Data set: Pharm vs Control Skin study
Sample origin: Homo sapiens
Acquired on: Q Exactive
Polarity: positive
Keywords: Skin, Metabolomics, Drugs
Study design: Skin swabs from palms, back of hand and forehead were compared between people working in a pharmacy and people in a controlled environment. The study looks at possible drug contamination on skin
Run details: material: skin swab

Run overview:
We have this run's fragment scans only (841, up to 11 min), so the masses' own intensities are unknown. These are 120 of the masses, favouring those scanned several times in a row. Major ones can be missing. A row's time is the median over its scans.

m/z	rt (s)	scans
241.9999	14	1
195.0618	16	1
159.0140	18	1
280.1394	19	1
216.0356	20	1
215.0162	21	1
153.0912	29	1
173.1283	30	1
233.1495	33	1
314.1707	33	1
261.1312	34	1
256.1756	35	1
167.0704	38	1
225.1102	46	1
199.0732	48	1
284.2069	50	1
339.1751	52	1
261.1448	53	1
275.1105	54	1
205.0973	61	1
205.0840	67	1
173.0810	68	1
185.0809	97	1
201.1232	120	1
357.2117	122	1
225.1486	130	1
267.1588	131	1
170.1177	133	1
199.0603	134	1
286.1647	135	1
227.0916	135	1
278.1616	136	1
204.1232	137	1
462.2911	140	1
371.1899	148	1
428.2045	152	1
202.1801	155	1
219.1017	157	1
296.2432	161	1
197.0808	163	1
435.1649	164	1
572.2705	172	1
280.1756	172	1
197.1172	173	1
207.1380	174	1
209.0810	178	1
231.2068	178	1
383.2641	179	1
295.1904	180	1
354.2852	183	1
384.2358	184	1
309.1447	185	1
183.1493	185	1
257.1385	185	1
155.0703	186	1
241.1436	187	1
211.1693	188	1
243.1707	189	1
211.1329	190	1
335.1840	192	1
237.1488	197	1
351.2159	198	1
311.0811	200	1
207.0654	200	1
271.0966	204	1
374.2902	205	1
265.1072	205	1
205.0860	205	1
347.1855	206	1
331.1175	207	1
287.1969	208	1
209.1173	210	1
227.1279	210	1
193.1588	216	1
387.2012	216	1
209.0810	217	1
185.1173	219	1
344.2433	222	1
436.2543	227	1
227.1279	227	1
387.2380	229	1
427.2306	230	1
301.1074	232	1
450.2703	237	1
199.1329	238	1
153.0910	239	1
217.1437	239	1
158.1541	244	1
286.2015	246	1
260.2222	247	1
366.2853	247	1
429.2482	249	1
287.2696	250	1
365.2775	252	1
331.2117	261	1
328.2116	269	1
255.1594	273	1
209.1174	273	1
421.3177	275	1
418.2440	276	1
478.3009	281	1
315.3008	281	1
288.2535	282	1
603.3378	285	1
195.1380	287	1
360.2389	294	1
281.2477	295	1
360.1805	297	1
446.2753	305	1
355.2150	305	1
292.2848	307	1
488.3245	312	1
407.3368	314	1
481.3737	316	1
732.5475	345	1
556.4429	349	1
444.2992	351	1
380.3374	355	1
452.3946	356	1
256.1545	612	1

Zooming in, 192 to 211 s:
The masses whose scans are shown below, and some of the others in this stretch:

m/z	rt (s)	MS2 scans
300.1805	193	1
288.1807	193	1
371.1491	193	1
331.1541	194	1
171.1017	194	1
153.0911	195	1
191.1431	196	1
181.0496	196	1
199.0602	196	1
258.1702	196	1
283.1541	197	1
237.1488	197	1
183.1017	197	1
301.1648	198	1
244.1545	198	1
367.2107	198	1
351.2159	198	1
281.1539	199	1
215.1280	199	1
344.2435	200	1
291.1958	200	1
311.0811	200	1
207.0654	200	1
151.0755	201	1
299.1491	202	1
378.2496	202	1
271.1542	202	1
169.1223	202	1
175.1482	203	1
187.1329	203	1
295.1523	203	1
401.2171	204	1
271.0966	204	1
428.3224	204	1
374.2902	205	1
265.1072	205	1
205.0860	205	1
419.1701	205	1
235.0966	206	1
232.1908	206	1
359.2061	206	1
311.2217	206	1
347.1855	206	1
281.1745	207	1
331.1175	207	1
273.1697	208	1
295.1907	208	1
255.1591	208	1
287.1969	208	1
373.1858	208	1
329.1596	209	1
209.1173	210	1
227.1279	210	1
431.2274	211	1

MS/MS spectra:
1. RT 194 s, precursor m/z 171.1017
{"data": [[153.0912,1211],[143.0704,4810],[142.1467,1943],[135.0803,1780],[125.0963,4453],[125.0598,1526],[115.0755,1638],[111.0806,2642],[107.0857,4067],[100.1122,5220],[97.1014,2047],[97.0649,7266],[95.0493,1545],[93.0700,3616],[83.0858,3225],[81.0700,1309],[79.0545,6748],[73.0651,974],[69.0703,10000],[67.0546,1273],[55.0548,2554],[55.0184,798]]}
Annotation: Ion formula C9H15O3+; adduct and structure open.
Peak formulas, by exact mass: m/z 55.0184 C3H3O+; m/z 55.0548 C4H7+; m/z 67.0546 C5H7+; m/z 69.0703 C5H9+; m/z 73.0651 C4H9O+ (loss of C5H6O2); m/z 79.0545 C6H7+ (loss of C3H8O3); m/z 81.0700 C6H9+ (loss of C3H6O3); m/z 83.0858 C6H11+ (loss of C3H4O3); m/z 93.0700 C7H9+ (loss of C2H6O3); m/z 95.0493 C6H7O+ (loss of C3H8O2); m/z 97.0649 C6H9O+ (loss of C3H6O2); m/z 97.1014 C7H13+ (loss of C2H2O3); m/z 107.0857 C8H11+ (loss of CH2O2 + H2O); m/z 111.0806 C7H11O+ (loss of C2H4O2); m/z 115.0755 C6H11O2+ (loss of C3H4O); m/z 125.0598 C7H9O2+ (loss of C2H6O); m/z 125.0963 C8H13O+ (loss of CH2O2); m/z 135.0803 C9H11O+ (loss of 2 H2O); m/z 143.0704 C7H11O3+ (loss of C2H4); m/z 153.0912 C9H13O2+ (loss of H2O)

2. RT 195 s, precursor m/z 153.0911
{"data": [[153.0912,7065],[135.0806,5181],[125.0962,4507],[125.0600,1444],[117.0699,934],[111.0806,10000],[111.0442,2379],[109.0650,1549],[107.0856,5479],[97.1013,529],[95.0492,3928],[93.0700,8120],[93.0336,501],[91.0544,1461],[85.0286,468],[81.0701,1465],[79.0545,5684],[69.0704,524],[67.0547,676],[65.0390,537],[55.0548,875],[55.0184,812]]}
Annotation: Ion formula C9H13O2+; adduct and structure open.
Peak formulas, by exact mass: m/z 55.0184 C3H3O+ (loss of C6H10O); m/z 55.0548 C4H7+ (loss of C5H6O2); m/z 65.0390 C5H5+ (loss of C4H8O2); m/z 67.0547 C5H7+ (loss of C4H6O2); m/z 69.0704 C5H9+ (loss of C4H4O2); m/z 79.0545 C6H7+ (loss of C3H6O2); m/z 81.0701 C6H9+ (loss of C3H4O2); m/z 85.0286 C4H5O2+ (loss of C5H8); m/z 91.0544 C7H7+ (loss of C2H6O2); m/z 93.0336 C6H5O+ (loss of C3H8O); m/z 93.0700 C7H9+ (loss of C2H4O2); m/z 95.0492 C6H7O+ (loss of C3H6O); m/z 97.1013 C7H13+ (loss of C2O2); m/z 107.0856 C8H11+ (loss of CH2O2); m/z 109.0650 C7H9O+ (loss of C2H4O); m/z 111.0442 C6H7O2+ (loss of C3H6); m/z 111.0806 C7H11O+ (loss of C2H2O); m/z 117.0699 C9H9+ (loss of 2 H2O); m/z 125.0600 C7H9O2+ (loss of C2H4); m/z 125.0962 C8H13O+ (loss of CO); m/z 135.0806 C9H11O+ (loss of H2O); m/z 153.0912 precursor

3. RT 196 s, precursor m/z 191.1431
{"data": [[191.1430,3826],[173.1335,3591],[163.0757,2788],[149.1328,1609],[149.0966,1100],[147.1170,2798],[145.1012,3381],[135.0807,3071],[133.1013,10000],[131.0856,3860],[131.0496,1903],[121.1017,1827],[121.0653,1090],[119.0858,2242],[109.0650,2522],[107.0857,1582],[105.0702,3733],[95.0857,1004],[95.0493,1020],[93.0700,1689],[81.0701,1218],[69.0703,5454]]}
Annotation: Ion formula C13H19O+; adduct and structure open. Possibly formed in the source.
Peak formulas, by exact mass: m/z 69.0703 C5H9+; m/z 81.0701 C6H9+; m/z 93.0700 C7H9+ (loss of C6H10O); m/z 95.0493 C6H7O+ (loss of C7H12); m/z 95.0857 C7H11+ (loss of C6H8O); m/z 105.0702 C8H9+ (loss of C5H10O); m/z 107.0857 C8H11+ (loss of C5H8O); m/z 109.0650 C7H9O+ (loss of C6H10); m/z 119.0858 C9H11+ (loss of C4H8O); m/z 121.0653 C8H9O+ (loss of C5H10); m/z 121.1017 C9H13+ (loss of C4H6O); m/z 131.0856 C10H11+ (loss of C3H8O); m/z 133.1013 C10H13+ (loss of C3H6O); m/z 135.0807 C9H11O+ (loss of C4H8); m/z 145.1012 C11H13+ (loss of C2H6O); m/z 147.1170 C11H15+ (loss of C2H4O); m/z 149.0966 C10H13O+ (loss of C3H6); m/z 149.1328 C11H17+ (loss of C2H2O); m/z 173.1335 C13H17+ (loss of H2O); m/z 191.1430 precursor

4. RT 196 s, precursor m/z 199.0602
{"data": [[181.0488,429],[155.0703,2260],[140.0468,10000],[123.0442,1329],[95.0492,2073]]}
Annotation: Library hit: Syringic acid; C9H10O5; [M+H]+; COc1cc(C(=O)O)cc(OC)c1O.
Peak formulas, by exact mass: m/z 95.0492 C6H7O+; m/z 123.0442 C7H7O2+ (loss of C2H4O3); m/z 140.0468 C7H8O3+•; m/z 155.0703 C8H11O3+ (loss of CO2); m/z 181.0488 C9H9O4+ (loss of H2O)

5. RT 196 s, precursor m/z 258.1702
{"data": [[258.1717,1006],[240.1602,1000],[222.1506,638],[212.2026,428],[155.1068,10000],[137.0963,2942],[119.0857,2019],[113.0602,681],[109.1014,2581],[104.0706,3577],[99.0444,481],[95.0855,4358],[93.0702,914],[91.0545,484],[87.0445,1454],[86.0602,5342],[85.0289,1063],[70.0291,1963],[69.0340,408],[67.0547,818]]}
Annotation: C13H24NO4+; most likely C13H23NO4 as [M+H]+. No structure assigned.
Peak formulas, by exact mass: m/z 67.0547 C5H7+; m/z 69.0340 C4H5O+; m/z 70.0291 C3H4NO+; m/z 85.0289 C4H5O2+; m/z 86.0602 C4H8NO+; m/z 87.0445 C4H7O2+; m/z 91.0545 C7H7+; m/z 93.0702 C7H9+; m/z 95.0855 C7H11+; m/z 99.0444 C5H7O2+; m/z 104.0706 C4H10NO2+; m/z 109.1014 C8H13+; m/z 113.0602 C6H9O2+; m/z 119.0857 C9H11+; m/z 137.0963 C9H13O+; m/z 155.1068 C9H15O2+; m/z 240.1602 C13H22NO3+ (loss of H2O); m/z 258.1717 precursor

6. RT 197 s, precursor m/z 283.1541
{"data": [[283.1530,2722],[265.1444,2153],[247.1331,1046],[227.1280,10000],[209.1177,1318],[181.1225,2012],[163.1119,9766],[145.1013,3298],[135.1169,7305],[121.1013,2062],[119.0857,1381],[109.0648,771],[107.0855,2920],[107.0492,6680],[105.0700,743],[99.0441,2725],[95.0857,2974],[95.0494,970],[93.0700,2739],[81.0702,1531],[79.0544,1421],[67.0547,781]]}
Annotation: Ion formula C15H23O5+; adduct and structure open.
Peak formulas, by exact mass: m/z 67.0547 C5H7+; m/z 79.0544 C6H7+; m/z 81.0702 C6H9+; m/z 93.0700 C7H9+; m/z 95.0494 C6H7O+; m/z 95.0857 C7H11+; m/z 99.0441 C5H7O2+; m/z 105.0700 C8H9+; m/z 107.0492 C7H7O+; m/z 107.0855 C8H11+; m/z 109.0648 C7H9O+; m/z 119.0857 C9H11+; m/z 121.1013 C9H13+; m/z 135.1169 C10H15+; m/z 145.1013 C11H13+; m/z 163.1119 C11H15O+; m/z 181.1225 C11H17O2+; m/z 209.1177 C12H17O3+ (loss of C3H6O2); m/z 227.1280 C12H19O4+ (loss of C3H4O); m/z 247.1331 C15H19O3+ (loss of 2 H2O); m/z 265.1444 C15H21O4+ (loss of H2O); m/z 283.1530 precursor

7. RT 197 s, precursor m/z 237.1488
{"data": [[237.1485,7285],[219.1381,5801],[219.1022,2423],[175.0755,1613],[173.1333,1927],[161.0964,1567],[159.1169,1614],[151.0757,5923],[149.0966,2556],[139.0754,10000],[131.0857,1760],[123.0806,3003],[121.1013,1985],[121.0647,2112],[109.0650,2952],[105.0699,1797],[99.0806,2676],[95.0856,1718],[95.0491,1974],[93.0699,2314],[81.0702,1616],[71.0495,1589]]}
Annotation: Ion formula C14H21O3+; adduct and structure open.
Peak formulas, by exact mass: m/z 71.0495 C4H7O+; m/z 81.0702 C6H9+; m/z 93.0699 C7H9+; m/z 95.0491 C6H7O+; m/z 95.0856 C7H11+; m/z 99.0806 C6H11O+; m/z 105.0699 C8H9+; m/z 109.0650 C7H9O+; m/z 121.0647 C8H9O+; m/z 121.1013 C9H13+; m/z 123.0806 C8H11O+; m/z 131.0857 C10H11+; m/z 139.0754 C8H11O2+ (loss of C6H10O); m/z 149.0966 C10H13O+ (loss of C4H8O2); m/z 151.0757 C9H11O2+ (loss of C5H10O); m/z 159.1169 C12H15+ (loss of C2H6O3); m/z 161.0964 C11H13O+ (loss of C3H8O2); m/z 173.1333 C13H17+ (loss of CH2O2 + H2O); m/z 175.0755 C11H11O2+; m/z 219.1381 C14H19O2+ (loss of H2O); m/z 237.1485 precursor

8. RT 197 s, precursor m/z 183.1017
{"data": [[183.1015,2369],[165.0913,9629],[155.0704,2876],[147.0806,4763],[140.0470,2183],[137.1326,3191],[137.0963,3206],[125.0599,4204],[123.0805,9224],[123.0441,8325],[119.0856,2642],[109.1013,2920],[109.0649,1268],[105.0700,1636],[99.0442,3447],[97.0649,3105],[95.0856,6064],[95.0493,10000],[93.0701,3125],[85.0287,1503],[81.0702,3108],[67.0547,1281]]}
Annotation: Ion formula C10H15O3+; adduct and structure open.
Peak formulas, by exact mass: m/z 67.0547 C5H7+; m/z 81.0702 C6H9+; m/z 85.0287 C4H5O2+ (loss of C6H10O); m/z 93.0701 C7H9+ (loss of C3H6O3); m/z 95.0493 C6H7O+ (loss of C4H8O2); m/z 95.0856 C7H11+ (loss of C3H4O3); m/z 97.0649 C6H9O+ (loss of C4H6O2); m/z 99.0442 C5H7O2+ (loss of C5H8O); m/z 105.0700 C8H9+ (loss of C2H6O3); m/z 109.0649 C7H9O+ (loss of C3H6O2); m/z 109.1013 C8H13+ (loss of C2H2O3); m/z 119.0856 C9H11+ (loss of CH2O2 + H2O); m/z 123.0441 C7H7O2+ (loss of C3H8O); m/z 123.0805 C8H11O+ (loss of C2H4O2); m/z 125.0599 C7H9O2+ (loss of C3H6O); m/z 137.0963 C9H13O+ (loss of CH2O2); m/z 140.0470 C7H8O3+•; m/z 147.0806 C10H11O+ (loss of 2 H2O); m/z 155.0704 C8H11O3+ (loss of C2H4); m/z 165.0913 C10H13O2+ (loss of H2O); m/z 183.1015 precursor

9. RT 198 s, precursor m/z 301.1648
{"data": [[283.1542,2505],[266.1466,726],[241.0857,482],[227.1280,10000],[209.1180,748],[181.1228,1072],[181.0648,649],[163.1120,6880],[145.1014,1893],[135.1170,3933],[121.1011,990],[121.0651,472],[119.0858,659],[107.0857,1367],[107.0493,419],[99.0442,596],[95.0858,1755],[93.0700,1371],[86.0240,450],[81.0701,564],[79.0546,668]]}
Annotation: C15H25O6+; most likely C15H24O6 as [M+H]+. No structure assigned.
Peak formulas, by exact mass: m/z 79.0546 C6H7+; m/z 81.0701 C6H9+; m/z 93.0700 C7H9+; m/z 95.0858 C7H11+; m/z 99.0442 C5H7O2+; m/z 107.0493 C7H7O+; m/z 107.0857 C8H11+; m/z 119.0858 C9H11+; m/z 121.0651 C8H9O+; m/z 121.1011 C9H13+; m/z 135.1170 C10H15+; m/z 145.1014 C11H13+; m/z 163.1120 C11H15O+; m/z 181.1228 C11H17O2+; m/z 209.1180 C12H17O3+ (loss of C3H8O3); m/z 227.1280 C12H19O4+ (loss of C3H6O2); m/z 283.1542 C15H23O5+ (loss of H2O)

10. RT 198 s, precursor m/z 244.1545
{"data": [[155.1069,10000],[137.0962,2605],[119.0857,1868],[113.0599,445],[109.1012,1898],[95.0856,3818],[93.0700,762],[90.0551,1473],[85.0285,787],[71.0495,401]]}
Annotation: Ion formula C12H22NO4+; adduct and structure open.
Peak formulas, by exact mass: m/z 71.0495 C4H7O+; m/z 85.0285 C4H5O2+; m/z 90.0551 C3H8NO2+; m/z 93.0700 C7H9+; m/z 95.0856 C7H11+; m/z 109.1012 C8H13+; m/z 113.0599 C6H9O2+; m/z 119.0857 C9H11+; m/z 137.0962 C9H13O+; m/z 155.1069 C9H15O2+ (loss of C3H7NO2)

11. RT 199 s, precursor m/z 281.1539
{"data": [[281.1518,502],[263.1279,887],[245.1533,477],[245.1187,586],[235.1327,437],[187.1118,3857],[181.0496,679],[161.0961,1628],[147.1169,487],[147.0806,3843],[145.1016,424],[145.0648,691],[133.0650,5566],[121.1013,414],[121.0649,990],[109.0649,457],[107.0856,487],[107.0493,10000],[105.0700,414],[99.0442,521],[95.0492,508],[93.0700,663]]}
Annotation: Ion formula C19H21O2+; adduct and structure open.
Peak formulas, by exact mass: m/z 93.0700 C7H9+; m/z 95.0492 C6H7O+; m/z 99.0442 C5H7O2+; m/z 105.0700 C8H9+; m/z 107.0493 C7H7O+; m/z 107.0856 C8H11+; m/z 109.0649 C7H9O+; m/z 121.0649 C8H9O+; m/z 121.1013 C9H13+; m/z 133.0650 C9H9O+; m/z 145.0648 C10H9O+; m/z 145.1016 C11H13+; m/z 147.0806 C10H11O+; m/z 147.1169 C11H15+; m/z 161.0961 C11H13O+; m/z 187.1118 C13H15O+ (loss of C6H6O); m/z 281.1518 precursor

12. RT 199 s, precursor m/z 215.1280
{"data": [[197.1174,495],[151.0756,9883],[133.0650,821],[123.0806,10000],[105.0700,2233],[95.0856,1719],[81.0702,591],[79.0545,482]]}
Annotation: Ion formula C11H19O4+; adduct and structure open.
Peak formulas, by exact mass: m/z 79.0545 C6H7+; m/z 81.0702 C6H9+; m/z 95.0856 C7H11+; m/z 105.0700 C8H9+; m/z 123.0806 C8H11O+ (loss of C3H8O3); m/z 133.0650 C9H9O+; m/z 151.0756 C9H11O2+; m/z 197.1174 C11H17O3+ (loss of H2O)

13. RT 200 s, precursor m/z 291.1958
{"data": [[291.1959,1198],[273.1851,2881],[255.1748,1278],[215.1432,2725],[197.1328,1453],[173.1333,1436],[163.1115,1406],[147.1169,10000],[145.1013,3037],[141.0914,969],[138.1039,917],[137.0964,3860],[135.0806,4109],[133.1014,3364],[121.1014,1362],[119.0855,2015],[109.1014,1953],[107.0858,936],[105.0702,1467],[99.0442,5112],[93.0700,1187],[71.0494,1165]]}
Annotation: Ion formula C18H27O3+; adduct and structure open.
Peak formulas, by exact mass: m/z 71.0494 C4H7O+; m/z 93.0700 C7H9+; m/z 99.0442 C5H7O2+; m/z 105.0702 C8H9+; m/z 107.0858 C8H11+; m/z 109.1014 C8H13+; m/z 119.0855 C9H11+; m/z 121.1014 C9H13+; m/z 133.1014 C10H13+; m/z 135.0806 C9H11O+; m/z 137.0964 C9H13O+; m/z 141.0914 C8H13O2+; m/z 145.1013 C11H13+; m/z 147.1169 C11H15+; m/z 163.1115 C11H15O+; m/z 173.1333 C13H17+; m/z 197.1328 C15H17+; m/z 215.1432 C15H19O+ (loss of C3H8O2); m/z 255.1748 C18H23O+ (loss of 2 H2O); m/z 273.1851 C18H25O2+ (loss of H2O); m/z 291.1959 precursor

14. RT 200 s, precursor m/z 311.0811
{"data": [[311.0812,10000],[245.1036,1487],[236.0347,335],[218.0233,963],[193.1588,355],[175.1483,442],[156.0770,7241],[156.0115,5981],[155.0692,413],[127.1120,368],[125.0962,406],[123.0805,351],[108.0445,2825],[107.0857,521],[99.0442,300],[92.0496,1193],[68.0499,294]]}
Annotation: [M+H]+ of C12H14N4O4S. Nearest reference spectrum Sulfadimethoxine, COc1cc(NS(=O)(=O)c2ccc(N)cc2)nc(OC)n1; the fit is partial, so an isomer is as likely. Could also be Sulfadoxine (COc1ncnc(NS(=O)(=O)c2ccc(N)cc2)c1OC).
Peak formulas, by exact mass: m/z 92.0496 C6H6N+; m/z 108.0445 C6H6NO+; m/z 156.0115 C6H6NO2S+; m/z 156.0770 C6H10N3O2+; m/z 218.0233 C6H8N3O4S+ (loss of C6H7N); m/z 245.1036 C12H13N4O2+ (loss of H2O2S); m/z 311.0812 precursor

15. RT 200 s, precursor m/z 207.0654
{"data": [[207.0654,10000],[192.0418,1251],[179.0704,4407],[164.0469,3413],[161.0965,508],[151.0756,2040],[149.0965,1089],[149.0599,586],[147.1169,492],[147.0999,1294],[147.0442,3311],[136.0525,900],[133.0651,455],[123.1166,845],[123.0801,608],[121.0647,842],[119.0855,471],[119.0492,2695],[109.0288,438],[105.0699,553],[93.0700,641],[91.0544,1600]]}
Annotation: Ion formula C11H11O4+; adduct and structure open.
Peak formulas, by exact mass: m/z 91.0544 C7H7+; m/z 93.0700 C7H9+; m/z 105.0699 C8H9+; m/z 109.0288 C6H5O2+ (loss of C5H6O2); m/z 119.0492 C8H7O+ (loss of C3H4O3); m/z 119.0855 C9H11+ (loss of C2O4); m/z 121.0647 C8H9O+ (loss of C3H2O3); m/z 123.0801 C8H11O+ (loss of C3O3); m/z 133.0651 C9H9O+ (loss of C2H2O3); m/z 136.0525 C8H8O2+•; m/z 147.0442 C9H7O2+ (loss of C2H4O2); m/z 149.0599 C9H9O2+ (loss of C2H2O2); m/z 151.0756 C9H11O2+ (loss of C2O2); m/z 164.0469 C9H8O3+•; m/z 179.0704 C10H11O3+ (loss of CO); m/z 192.0418 C10H8O4+•; m/z 207.0654 precursor

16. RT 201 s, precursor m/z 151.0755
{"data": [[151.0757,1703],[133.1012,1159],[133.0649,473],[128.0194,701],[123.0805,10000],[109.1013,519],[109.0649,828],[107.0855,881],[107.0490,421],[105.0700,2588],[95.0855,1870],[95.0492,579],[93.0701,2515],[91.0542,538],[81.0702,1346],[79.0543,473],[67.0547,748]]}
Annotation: Ion formula C9H11O2+; adduct and structure open. Possibly formed in the source.
Peak formulas, by exact mass: m/z 67.0547 C5H7+ (loss of C4H4O2); m/z 79.0543 C6H7+ (loss of C3H4O2); m/z 81.0702 C6H9+ (loss of C3H2O2); m/z 91.0542 C7H7+ (loss of C2H4O2); m/z 93.0701 C7H9+ (loss of C2H2O2); m/z 95.0492 C6H7O+ (loss of C3H4O); m/z 95.0855 C7H11+ (loss of C2O2); m/z 105.0700 C8H9+ (loss of CH2O2); m/z 107.0490 C7H7O+ (loss of C2H4O); m/z 107.0855 C8H11+ (loss of CO2); m/z 109.0649 C7H9O+ (loss of C2H2O); m/z 123.0805 C8H11O+ (loss of CO); m/z 133.0649 C9H9O+ (loss of H2O); m/z 151.0757 precursor

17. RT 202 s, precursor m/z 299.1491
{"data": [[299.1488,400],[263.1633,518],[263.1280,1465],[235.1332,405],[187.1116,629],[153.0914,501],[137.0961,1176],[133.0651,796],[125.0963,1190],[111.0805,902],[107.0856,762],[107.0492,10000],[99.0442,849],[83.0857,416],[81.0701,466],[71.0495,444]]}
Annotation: C15H23O6+; most likely C15H22O6 as [M+H]+. No structure assigned.
Ranked candidates for C15H22O6 [M+H]+: OCC1OC(CCCc2ccc(O)cc2)C(O)C(O)C1O: 7%; 2-[2-hydroxy-4-(4-hydroxyphenyl)butyl]oxane-3,4,5-triol, Oc1ccc(CCC(O)CC2OCC(O)C(O)C2O)cc1: 3%; 2-[2-hydroxy-4-(2-hydroxyphenyl)butyl]oxane-3,4,5-triol, Oc1ccccc1CCC(O)CC1OCC(O)C(O)C1O: 3%; none of these: 87%
Peak formulas, by exact mass: m/z 71.0495 C4H7O+; m/z 81.0701 C6H9+; m/z 83.0857 C6H11+; m/z 99.0442 C5H7O2+; m/z 107.0492 C7H7O+; m/z 107.0856 C8H11+; m/z 111.0805 C7H11O+; m/z 125.0963 C8H13O+; m/z 133.0651 C9H9O+; m/z 137.0961 C9H13O+; m/z 153.0914 C9H13O2+; m/z 187.1116 C13H15O+; m/z 235.1332 C14H19O3+ (loss of CH2O2 + H2O); m/z 263.1280 C15H19O4+ (loss of 2 H2O); m/z 299.1488 precursor

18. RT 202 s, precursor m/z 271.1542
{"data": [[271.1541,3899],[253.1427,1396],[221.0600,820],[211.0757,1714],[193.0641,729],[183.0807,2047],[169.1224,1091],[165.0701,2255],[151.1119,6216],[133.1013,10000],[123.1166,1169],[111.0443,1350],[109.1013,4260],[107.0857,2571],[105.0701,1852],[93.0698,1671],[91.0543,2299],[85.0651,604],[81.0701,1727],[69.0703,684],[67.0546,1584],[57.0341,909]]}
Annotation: Ion formula C14H23O5+; adduct and structure open.
Peak formulas, by exact mass: m/z 57.0341 C3H5O+; m/z 67.0546 C5H7+; m/z 69.0703 C5H9+; m/z 81.0701 C6H9+; m/z 85.0651 C5H9O+; m/z 91.0543 C7H7+; m/z 93.0698 C7H9+; m/z 105.0701 C8H9+; m/z 107.0857 C8H11+; m/z 109.1013 C8H13+; m/z 111.0443 C6H7O2+; m/z 123.1166 C9H15+; m/z 133.1013 C10H13+; m/z 151.1119 C10H15O+; m/z 169.1224 C10H17O2+; m/z 183.0807 C13H11O+; m/z 271.1541 precursor

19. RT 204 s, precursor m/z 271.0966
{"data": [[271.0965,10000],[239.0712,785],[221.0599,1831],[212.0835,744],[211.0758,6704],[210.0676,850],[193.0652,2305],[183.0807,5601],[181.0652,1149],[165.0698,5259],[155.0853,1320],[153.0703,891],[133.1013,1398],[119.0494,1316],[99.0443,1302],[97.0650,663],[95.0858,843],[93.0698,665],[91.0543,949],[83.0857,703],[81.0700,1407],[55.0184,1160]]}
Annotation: Ion formula C16H15O4+; adduct and structure open.
Peak formulas, by exact mass: m/z 55.0184 C3H3O+; m/z 81.0700 C6H9+; m/z 91.0543 C7H7+; m/z 93.0698 C7H9+; m/z 97.0650 C6H9O+; m/z 99.0443 C5H7O2+; m/z 119.0494 C8H7O+; m/z 153.0703 C12H9+; m/z 155.0853 C12H11+; m/z 165.0698 C13H9+; m/z 181.0652 C13H9O+ (loss of C3H6O3); m/z 183.0807 C13H11O+ (loss of C3H4O3); m/z 193.0652 C14H9O+ (loss of C2H6O3); m/z 210.0676 C14H10O2+•; m/z 211.0758 C14H11O2+ (loss of C2H4O2); m/z 212.0835 C14H12O2+•; m/z 221.0599 C15H9O2+; m/z 239.0712 C15H11O3+ (loss of CH4O); m/z 271.0965 precursor

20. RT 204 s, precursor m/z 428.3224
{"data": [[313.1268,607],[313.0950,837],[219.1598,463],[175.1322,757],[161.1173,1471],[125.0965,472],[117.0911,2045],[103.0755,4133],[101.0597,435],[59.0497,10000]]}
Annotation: C20H46NO8+; most likely C20H42O8 as [M+NH4]+. No structure assigned.
Ranked candidates for C20H42O8 [M+NH4]+: CC(O)COC(C)COC(C)COC(C)COC(C)COC(C)COCCO (in silico): 13%; CC(CO)OCC(C)OCC(C)OCC(C)OCC(C)OCC(C)OCCO (in silico): 4%; none of these: 83%
Peak formulas, by exact mass: m/z 59.0497 C3H7O+; m/z 101.0597 C5H9O2+; m/z 103.0755 C5H11O2+; m/z 117.0911 C6H13O2+; m/z 125.0965 C8H13O+; m/z 161.1173 C8H17O3+; m/z 175.1322 C9H19O3+; m/z 219.1598 C11H23O4+

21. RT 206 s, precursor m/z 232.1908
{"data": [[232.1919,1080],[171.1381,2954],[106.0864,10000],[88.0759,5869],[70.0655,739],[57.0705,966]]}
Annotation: Likely N,N-bis(2-hydroxyethyl)octanamide, CCCCCCCC(=O)N(CCO)CCO (C12H25NO3, [M+H]+).
Ranked candidates for C12H25NO3 [M+H]+: N,N-bis(2-hydroxyethyl)octanamide, CCCCCCCC(=O)N(CCO)CCO: 78%; none of these: 22%
Peak formulas, by exact mass: m/z 57.0705 C4H9+ (piece *CCCC); m/z 70.0655 C4H8N+; m/z 88.0759 C4H10NO+; m/z 106.0864 C4H12NO2+ (piece *N(CCO)CCO); m/z 171.1381 C10H19O2+ (loss of C2H7NO); m/z 232.1919 precursor

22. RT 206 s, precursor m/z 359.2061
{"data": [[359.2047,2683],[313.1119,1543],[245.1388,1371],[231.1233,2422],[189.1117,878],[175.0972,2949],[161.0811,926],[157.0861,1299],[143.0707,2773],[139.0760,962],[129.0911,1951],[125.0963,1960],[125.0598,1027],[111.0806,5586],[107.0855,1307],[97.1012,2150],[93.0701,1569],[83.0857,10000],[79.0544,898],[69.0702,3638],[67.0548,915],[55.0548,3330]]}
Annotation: Ion formula probably C18H31O7+.
Peak formulas, by exact mass: m/z 55.0548 C4H7+; m/z 67.0548 C5H7+; m/z 69.0702 C5H9+; m/z 79.0544 C6H7+; m/z 83.0857 C6H11+; m/z 93.0701 C7H9+; m/z 97.1012 C7H13+; m/z 107.0855 C8H11+; m/z 111.0806 C7H11O+; m/z 125.0598 C7H9O2+; m/z 125.0963 C8H13O+; m/z 129.0911 C7H13O2+; m/z 139.0760 C8H11O2+; m/z 143.0707 C7H11O3+; m/z 157.0861 C8H13O3+; m/z 161.0811 C7H13O4+; m/z 175.0972 C8H15O4+; m/z 189.1117 C9H17O4+; m/z 231.1233 C11H19O5+; m/z 245.1388 C12H21O5+; m/z 359.2047 precursor

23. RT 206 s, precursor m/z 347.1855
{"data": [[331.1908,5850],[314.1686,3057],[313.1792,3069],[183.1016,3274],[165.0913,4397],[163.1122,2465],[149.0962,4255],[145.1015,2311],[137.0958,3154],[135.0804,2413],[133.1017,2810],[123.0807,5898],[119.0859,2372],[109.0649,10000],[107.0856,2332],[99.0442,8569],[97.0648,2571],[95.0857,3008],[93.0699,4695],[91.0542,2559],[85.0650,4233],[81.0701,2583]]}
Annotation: Ion formula probably C20H27O5+. This spectrum alone may not be enough to confirm it.
Peak formulas, by exact mass: m/z 81.0701 C6H9+; m/z 85.0650 C5H9O+; m/z 91.0542 C7H7+; m/z 93.0699 C7H9+; m/z 95.0857 C7H11+; m/z 97.0648 C6H9O+; m/z 99.0442 C5H7O2+; m/z 107.0856 C8H11+; m/z 109.0649 C7H9O+; m/z 119.0859 C9H11+; m/z 123.0807 C8H11O+; m/z 133.1017 C10H13+; m/z 135.0804 C9H11O+; m/z 137.0958 C9H13O+; m/z 145.1015 C11H13+; m/z 149.0962 C10H13O+; m/z 163.1122 C11H15O+; m/z 165.0913 C10H13O2+; m/z 183.1016 C10H15O3+

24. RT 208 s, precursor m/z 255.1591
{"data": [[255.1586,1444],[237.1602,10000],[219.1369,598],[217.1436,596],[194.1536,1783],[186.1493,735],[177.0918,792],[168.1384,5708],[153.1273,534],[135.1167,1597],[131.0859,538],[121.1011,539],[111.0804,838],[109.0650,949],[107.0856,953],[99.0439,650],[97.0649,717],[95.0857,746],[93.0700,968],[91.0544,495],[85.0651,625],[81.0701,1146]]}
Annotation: Ion formula C14H23O4+; adduct and structure open. This scan alone may not settle the call. Much of the strong signal is not assigned to this ion.

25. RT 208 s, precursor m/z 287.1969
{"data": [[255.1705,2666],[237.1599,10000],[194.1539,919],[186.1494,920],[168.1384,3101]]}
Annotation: Formula only (level 4): C14H26N2O4, [M+H]+.
Peak formulas, by exact mass: m/z 168.1384 C10H18NO+; m/z 186.1494 C10H20NO2+; m/z 194.1539 C12H20NO+ (loss of C2H7NO3); m/z 237.1599 C13H21N2O2+; m/z 255.1705 C13H23N2O3+ (loss of CH4O)

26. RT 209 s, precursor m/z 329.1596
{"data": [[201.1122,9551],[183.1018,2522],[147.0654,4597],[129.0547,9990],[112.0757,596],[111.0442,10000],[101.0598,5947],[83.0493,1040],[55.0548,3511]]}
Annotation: Ion formula C16H25O7+; adduct and structure open.
Ranked candidates for C16H26O8 [M+H-H2O]+: 6-[4-(5-carboxypentanoyloxy)butoxy]-6-oxohexanoic acid, O=C(O)CCCCC(=O)OCCCCOC(=O)CCCCC(=O)O: 31%; 6-[3-(5-carboxypentanoyloxy)butoxy]-6-oxohexanoic acid, CC(CCOC(=O)CCCCC(=O)O)OC(=O)CCCCC(=O)O: 12%; CC(COC(=O)CCCCC(=O)O)COC(=O)CCCCC(=O)O: 12%; none of these: 45%
Peak formulas, by exact mass: m/z 55.0548 C4H7+; m/z 83.0493 C5H7O+; m/z 101.0598 C5H9O2+; m/z 111.0442 C6H7O2+; m/z 129.0547 C6H9O3+; m/z 147.0654 C6H11O4+; m/z 183.1018 C10H15O3+; m/z 201.1122 C10H17O4+

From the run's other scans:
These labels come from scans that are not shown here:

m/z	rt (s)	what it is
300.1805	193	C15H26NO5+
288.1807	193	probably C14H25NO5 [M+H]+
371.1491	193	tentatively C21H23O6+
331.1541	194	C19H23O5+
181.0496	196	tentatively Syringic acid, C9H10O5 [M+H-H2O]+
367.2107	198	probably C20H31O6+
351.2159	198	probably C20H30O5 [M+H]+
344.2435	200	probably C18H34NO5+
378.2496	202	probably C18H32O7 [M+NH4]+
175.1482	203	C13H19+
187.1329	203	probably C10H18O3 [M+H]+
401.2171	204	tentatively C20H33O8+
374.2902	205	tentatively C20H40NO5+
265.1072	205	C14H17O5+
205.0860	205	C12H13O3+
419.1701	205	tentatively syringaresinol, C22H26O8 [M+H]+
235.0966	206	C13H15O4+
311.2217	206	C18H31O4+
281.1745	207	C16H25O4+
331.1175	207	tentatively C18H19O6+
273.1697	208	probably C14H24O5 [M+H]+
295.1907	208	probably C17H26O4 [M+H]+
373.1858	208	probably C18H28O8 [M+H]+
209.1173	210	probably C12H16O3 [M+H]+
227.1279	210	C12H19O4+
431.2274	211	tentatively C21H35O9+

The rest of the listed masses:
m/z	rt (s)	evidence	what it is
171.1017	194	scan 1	C9H15O3+
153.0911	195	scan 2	C9H13O2+
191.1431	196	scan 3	C13H19O+
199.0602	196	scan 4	putatively Syringic acid, C9H10O5 [M+H]+
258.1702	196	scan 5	probably C13H23NO4 [M+H]+
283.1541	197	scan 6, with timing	probably [M+H-H2O]+ of the molecule that gives 301.1648 (C15H24O6)
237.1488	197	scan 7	C14H21O3+
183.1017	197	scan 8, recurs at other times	C10H15O3+ (perhaps background, or a peak's tail)
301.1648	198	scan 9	probably C15H24O6 [M+H]+
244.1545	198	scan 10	C12H22NO4+
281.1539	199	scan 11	C19H21O2+
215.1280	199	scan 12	C11H19O4+
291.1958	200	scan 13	C18H27O3+
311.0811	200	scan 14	tentatively Sulfadimethoxine or an isomer, C12H14N4O4S [M+H]+, often an added standard
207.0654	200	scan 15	C11H11O4+
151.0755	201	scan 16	C9H11O2+
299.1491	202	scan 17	probably C15H22O6 [M+H]+
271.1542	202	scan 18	C14H23O5+
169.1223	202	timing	probably [M+H-H2O]+ of the molecule that gives 187.1329 (C10H18O3)
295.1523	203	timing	probably [M+Na]+ of the molecule that gives 273.1697 (C14H24O5)
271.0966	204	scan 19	C16H15O4+
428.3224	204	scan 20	probably C20H42O8 [M+NH4]+
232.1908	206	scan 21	likely N,N-bis(2-hydroxyethyl)octanamide, C12H25NO3 [M+H]+, usually a lab contaminant
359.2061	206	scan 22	tentatively C18H31O7+
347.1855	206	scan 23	tentatively C20H27O5+
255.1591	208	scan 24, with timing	probably [M+H-H2O]+ of the molecule that gives 273.1697 (C14H24O5)
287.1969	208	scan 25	probably C14H26N2O4 [M+H]+
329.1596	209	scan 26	C16H25O7+

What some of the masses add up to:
- At 198 s, 2 masses probably come from one molecule, C15H24O6: 301.1648 [M+H]+ and 283.1541 [M+H-H2O]+.
- At 203 s, 2 masses probably come from one molecule, C10H18O3: 187.1329 [M+H]+ and 169.1223 [M+H-H2O]+.
- At 208 s, 3 masses probably come from one molecule, C14H24O5: 273.1697 [M+H]+, 295.1523 [M+Na]+ and 255.1591 [M+H-H2O]+.